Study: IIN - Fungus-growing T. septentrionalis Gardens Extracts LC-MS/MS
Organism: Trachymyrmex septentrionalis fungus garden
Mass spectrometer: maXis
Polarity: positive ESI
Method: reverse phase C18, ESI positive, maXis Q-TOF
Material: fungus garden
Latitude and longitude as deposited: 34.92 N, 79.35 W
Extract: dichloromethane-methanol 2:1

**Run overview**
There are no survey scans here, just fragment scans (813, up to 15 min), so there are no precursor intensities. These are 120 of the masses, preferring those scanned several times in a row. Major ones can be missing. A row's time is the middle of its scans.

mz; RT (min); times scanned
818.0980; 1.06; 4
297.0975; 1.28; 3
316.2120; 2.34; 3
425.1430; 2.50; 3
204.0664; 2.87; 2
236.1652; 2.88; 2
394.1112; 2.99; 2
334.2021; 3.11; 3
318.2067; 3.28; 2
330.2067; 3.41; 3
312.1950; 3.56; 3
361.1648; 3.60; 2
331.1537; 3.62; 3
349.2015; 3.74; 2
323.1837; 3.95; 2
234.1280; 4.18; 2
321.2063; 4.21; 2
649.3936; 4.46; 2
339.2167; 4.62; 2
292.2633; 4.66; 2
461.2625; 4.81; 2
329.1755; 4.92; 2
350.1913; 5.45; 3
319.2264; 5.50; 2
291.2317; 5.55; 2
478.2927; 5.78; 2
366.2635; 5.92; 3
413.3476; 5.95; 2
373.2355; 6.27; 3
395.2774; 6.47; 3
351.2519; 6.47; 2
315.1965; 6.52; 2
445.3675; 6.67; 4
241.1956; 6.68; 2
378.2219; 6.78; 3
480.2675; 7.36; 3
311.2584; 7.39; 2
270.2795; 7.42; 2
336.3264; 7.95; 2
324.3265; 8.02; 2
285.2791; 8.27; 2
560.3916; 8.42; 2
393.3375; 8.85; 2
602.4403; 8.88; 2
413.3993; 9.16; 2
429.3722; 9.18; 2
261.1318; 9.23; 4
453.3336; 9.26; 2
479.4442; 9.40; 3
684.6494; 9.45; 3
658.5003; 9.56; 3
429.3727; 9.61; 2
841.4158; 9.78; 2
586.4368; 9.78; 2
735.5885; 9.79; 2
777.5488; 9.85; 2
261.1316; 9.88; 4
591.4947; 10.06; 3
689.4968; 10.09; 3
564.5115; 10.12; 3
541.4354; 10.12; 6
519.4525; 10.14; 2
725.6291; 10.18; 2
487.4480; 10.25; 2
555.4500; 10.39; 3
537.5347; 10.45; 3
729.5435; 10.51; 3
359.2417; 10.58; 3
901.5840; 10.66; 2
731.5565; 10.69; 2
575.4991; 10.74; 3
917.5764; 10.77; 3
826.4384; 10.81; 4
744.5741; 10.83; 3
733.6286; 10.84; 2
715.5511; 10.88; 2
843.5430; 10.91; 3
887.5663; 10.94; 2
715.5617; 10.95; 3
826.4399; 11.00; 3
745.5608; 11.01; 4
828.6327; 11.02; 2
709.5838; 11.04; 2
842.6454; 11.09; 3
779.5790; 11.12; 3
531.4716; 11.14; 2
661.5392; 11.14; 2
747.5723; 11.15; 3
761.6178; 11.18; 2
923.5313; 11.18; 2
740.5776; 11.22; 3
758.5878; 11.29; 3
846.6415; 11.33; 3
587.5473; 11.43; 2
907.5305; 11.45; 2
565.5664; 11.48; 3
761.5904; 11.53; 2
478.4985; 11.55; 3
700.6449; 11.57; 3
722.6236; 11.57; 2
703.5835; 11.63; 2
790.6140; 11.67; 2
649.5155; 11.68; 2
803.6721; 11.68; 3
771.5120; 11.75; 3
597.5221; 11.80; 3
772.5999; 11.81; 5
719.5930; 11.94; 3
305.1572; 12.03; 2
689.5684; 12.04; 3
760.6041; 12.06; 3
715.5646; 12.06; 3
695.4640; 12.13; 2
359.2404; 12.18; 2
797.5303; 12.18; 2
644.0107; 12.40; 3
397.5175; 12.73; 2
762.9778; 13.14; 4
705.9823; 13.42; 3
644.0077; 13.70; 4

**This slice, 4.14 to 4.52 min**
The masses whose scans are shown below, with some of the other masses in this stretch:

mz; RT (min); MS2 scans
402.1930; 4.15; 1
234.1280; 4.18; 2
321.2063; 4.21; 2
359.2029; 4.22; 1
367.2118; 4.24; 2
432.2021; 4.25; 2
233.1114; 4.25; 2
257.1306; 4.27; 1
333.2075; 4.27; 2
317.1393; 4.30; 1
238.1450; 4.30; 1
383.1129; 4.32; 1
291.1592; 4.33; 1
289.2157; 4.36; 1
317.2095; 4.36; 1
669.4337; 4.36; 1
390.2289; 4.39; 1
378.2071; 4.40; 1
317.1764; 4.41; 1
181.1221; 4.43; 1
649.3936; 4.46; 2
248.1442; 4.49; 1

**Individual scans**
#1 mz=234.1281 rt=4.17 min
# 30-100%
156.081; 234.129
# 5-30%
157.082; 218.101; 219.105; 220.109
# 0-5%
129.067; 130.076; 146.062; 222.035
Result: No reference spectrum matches. Candidate ion formulas, none certain: C17H16N+, score 0.84. If right, neutral C17H15N, [M+H]+. Mass differences fit C6H6 to 156.081. Fragments with one fitting formula: 156.081 C11H10N+.

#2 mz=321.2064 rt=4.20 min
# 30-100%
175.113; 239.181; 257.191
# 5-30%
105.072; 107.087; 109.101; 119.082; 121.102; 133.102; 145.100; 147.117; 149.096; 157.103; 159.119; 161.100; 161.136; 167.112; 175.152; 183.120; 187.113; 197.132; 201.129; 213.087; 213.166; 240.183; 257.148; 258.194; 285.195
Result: Likely formula C19H28O4 ([M+H]+, ion C19H29O4+).
Chance of each structure for C19H28O4 [M+H]+:
CC1(C(=O)O)CCCC2(C)C1CC(=O)C13CC(O)C(CCC12)C3, p=0.13
CC1(C(=O)O)CCCC2(C)C3CC4(O)CCC3(CCC12)CC4=O, p=0.09
CC1(C(=O)O)CCCC2(C)C3CCC4(O)CC3(CCC12)CC4=O, p=0.07
CC1(C(=O)O)CCCC2(C)C1CCC13CC(=O)C(CCC12O)C3, p=0.06
something else, p=0.65
Peak assignments:
257.191: C18H25O+
239.181: C18H23+
187.113: C13H15O+
175.113: C12H15O+
149.096: C10H13O+
147.117: C11H15+
145.100: C11H13+
133.102: C10H13+
121.102: C9H13+
109.101: C8H13+
107.087: C8H11+

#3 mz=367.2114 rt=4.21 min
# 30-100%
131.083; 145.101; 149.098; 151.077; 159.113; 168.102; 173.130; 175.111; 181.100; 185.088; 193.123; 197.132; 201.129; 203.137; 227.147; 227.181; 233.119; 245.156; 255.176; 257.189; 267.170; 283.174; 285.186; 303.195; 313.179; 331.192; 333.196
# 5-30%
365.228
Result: Likely formula C20H30O6 ([M+H]+, ion C20H31O6+).
Peak assignments:
331.192: C20H27O4+
313.179: C20H25O3+
303.195: C19H27O3+
285.186: C19H25O2+
257.189: C18H25O+
255.176: C18H23O+
233.119: C14H17O3+
227.181: C17H23+
197.132: C15H17+
193.123: C12H17O2+
181.100: C14H13+
175.111: C12H15O+
145.101: C11H13+

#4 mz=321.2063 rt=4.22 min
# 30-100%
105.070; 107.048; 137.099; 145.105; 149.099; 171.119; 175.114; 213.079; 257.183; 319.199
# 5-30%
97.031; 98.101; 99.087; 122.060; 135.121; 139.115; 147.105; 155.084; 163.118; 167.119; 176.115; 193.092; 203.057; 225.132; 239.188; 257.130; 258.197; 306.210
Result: Best ion formula, uncertain: C19H29O4+. Some main peaks are unassigned, so the spectrum may be mixed.

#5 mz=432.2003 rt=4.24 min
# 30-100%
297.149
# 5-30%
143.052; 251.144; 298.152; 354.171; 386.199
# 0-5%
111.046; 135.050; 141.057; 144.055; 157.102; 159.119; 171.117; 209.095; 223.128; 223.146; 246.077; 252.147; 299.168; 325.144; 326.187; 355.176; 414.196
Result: Best ion formula, uncertain: C23H30NO7+.
Peak assignments:
386.199: C22H28NO5+
354.171: C21H24NO4+
297.149: C19H21O3+
251.144: C18H19O+

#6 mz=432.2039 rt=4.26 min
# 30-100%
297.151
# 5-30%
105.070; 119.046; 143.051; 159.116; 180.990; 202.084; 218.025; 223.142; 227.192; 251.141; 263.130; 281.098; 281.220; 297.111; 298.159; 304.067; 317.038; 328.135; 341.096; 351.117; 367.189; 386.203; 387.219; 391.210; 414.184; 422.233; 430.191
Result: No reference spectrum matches. No confident formula. Fragments with one fitting formula: 105.070 C8H9+.

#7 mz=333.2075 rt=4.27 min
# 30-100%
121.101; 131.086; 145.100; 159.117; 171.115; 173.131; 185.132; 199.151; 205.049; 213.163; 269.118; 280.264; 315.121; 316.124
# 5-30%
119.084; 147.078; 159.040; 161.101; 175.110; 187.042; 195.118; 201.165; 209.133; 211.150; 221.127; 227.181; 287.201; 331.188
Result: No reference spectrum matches. No confident formula. Mass differences fit CH2O2 to 287.201, C5H8O4 to 201.165. Fragments with one fitting formula: 159.117 C12H15+, 131.086 C10H11+.

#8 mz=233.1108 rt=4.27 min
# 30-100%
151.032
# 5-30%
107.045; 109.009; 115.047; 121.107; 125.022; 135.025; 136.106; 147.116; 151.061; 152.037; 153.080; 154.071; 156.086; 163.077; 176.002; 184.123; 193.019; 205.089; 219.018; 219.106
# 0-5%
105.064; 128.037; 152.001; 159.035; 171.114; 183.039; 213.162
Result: Likely N-Cyclohexyl-1,3-benzothiazol-2-amine, c1ccc2sc(NC3CCCCC3)nc2c1 (C13H16N2S, [M+H]+). Likely class: Benzothiazoles. A better scan would help confirm this.
Chance of each structure for C13H16N2S [M+H]+:
N-Cyclohexyl-1,3-benzothiazol-2-amine, c1ccc2sc(NC3CCCCC3)nc2c1, p=0.72
something else, p=0.28
Peak assignments:
151.032: C7H7N2S+ (*Nc1nc2ccccc2s1)
147.116: C11H15+
109.009: C6H5S+

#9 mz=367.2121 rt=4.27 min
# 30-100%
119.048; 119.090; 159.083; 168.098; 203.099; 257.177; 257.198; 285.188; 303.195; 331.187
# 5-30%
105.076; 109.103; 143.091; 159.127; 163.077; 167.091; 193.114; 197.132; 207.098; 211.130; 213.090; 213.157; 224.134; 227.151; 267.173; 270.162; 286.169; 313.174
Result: Best ion formula, uncertain: C20H31O6+. A better scan would help confirm this. Some main peaks are unassigned, so the spectrum may be mixed.

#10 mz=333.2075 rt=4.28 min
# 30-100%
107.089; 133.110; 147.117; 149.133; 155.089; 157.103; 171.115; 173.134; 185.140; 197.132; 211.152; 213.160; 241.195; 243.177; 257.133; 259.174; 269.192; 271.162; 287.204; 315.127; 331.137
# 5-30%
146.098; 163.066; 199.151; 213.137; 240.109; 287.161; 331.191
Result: Best ion formula, uncertain: C20H29O4+. Some main peaks are unassigned, so the spectrum may be mixed.

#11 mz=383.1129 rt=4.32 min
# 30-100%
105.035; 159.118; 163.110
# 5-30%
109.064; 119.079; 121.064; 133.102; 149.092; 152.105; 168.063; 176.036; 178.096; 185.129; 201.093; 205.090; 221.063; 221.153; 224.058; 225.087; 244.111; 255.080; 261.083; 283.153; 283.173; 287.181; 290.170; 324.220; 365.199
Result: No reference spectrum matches. No confident formula. Fragments with one fitting formula: 159.118 C12H15+, 133.102 C10H13+.

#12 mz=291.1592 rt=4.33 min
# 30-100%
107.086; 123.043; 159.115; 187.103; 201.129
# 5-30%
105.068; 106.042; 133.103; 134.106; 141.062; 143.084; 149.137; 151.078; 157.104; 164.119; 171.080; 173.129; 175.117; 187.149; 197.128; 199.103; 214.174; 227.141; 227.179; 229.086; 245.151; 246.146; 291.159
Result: The ion is C17H23O4+. Some main peaks are unassigned, so the spectrum may be mixed.

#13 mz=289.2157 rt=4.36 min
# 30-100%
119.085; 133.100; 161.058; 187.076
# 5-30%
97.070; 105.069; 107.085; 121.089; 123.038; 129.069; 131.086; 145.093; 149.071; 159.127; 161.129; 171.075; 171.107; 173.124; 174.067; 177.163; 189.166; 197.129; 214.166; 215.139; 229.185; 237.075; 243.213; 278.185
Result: Best ion formula, uncertain: C19H29O2+.

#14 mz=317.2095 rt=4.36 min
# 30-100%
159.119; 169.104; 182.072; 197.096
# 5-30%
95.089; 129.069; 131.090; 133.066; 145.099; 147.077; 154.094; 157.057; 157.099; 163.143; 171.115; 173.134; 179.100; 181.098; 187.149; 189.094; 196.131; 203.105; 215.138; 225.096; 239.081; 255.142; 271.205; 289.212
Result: Best ion formula, uncertain: C20H29O3+. Some main peaks are unassigned, so the spectrum may be mixed.

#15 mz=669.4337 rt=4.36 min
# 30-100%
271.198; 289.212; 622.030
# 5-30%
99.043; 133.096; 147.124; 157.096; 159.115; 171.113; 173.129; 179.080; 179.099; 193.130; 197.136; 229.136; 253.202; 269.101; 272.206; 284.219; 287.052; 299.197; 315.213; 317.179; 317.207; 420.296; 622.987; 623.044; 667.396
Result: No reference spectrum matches. No confident formula. Fragments with one fitting formula: 147.124 C5H15N4O+, 133.096 C5H13N2O2+.

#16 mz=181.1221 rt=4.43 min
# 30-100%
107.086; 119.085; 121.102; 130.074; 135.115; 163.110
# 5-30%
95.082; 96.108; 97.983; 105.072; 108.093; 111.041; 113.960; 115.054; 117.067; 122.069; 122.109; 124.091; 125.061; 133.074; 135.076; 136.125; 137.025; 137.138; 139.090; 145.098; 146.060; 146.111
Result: Likely formula C11H16O2 ([M+H]+, ion C11H17O2+).

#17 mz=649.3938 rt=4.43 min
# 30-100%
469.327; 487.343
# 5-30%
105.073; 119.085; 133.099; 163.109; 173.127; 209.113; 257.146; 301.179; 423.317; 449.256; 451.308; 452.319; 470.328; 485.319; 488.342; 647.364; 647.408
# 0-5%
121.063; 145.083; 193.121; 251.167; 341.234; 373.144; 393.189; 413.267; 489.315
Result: Best ion formula, uncertain: C36H57O10+. A better scan would help confirm this.
Peak assignments:
487.343: C30H47O5+
451.308: C26H43O6+
449.256: C25H37O7+
413.267: C26H37O4+
393.189: C21H29O7+
341.234: C19H33O5+
301.179: C19H25O3+
193.121: C12H17O2+
119.085: C9H11+

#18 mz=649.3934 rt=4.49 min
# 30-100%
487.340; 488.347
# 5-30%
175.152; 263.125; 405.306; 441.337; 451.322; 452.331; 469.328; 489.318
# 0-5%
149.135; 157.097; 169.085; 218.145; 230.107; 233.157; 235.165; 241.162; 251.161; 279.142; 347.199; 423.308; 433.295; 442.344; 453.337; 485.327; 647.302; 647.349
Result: Best ion formula, uncertain: C36H57O10+. A better scan would help confirm this.
Peak assignments:
489.318: C29H45O6+
487.340: C30H47O5+
485.327: C30H45O5+
469.328: C30H45O4+
451.322: C30H43O3+
441.337: C29H45O3+
433.295: C26H41O5+

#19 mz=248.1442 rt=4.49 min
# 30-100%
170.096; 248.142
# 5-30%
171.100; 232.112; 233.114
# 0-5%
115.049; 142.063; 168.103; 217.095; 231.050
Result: Best ion formula, uncertain: C18H18N+. A better scan would help confirm this.
Peak assignments:
248.142: precursor
232.112: C17H14N+
170.096: C12H12N+

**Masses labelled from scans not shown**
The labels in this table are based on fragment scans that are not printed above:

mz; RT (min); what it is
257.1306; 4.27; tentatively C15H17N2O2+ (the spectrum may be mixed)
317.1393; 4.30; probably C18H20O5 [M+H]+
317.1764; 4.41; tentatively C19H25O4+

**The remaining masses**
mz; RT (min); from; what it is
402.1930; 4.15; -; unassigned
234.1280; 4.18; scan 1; unassigned
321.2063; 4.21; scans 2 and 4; probably C19H28O4 [M+H]+
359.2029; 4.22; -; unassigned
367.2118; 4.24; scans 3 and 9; probably C20H30O6 [M+H]+
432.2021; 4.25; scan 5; tentatively C23H30NO7+
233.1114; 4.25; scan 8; likely N-Cyclohexyl-1,3-benzothiazol-2-amine, C13H16N2S [M+H]+, usually a lab contaminant
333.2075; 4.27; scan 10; tentatively C20H29O4+ (the spectrum may be mixed)
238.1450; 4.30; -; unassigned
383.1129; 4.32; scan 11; unassigned
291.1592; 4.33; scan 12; probably C17H23O4+ (the spectrum may be mixed)
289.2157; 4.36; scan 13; tentatively C19H29O2+
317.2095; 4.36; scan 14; tentatively C20H29O3+ (the spectrum may be mixed)
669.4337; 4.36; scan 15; unassigned
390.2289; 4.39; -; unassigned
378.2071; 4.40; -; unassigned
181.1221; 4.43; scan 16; probably C11H16O2 [M+H]+
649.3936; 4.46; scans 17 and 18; tentatively C36H57O10+
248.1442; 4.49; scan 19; tentatively C18H18N+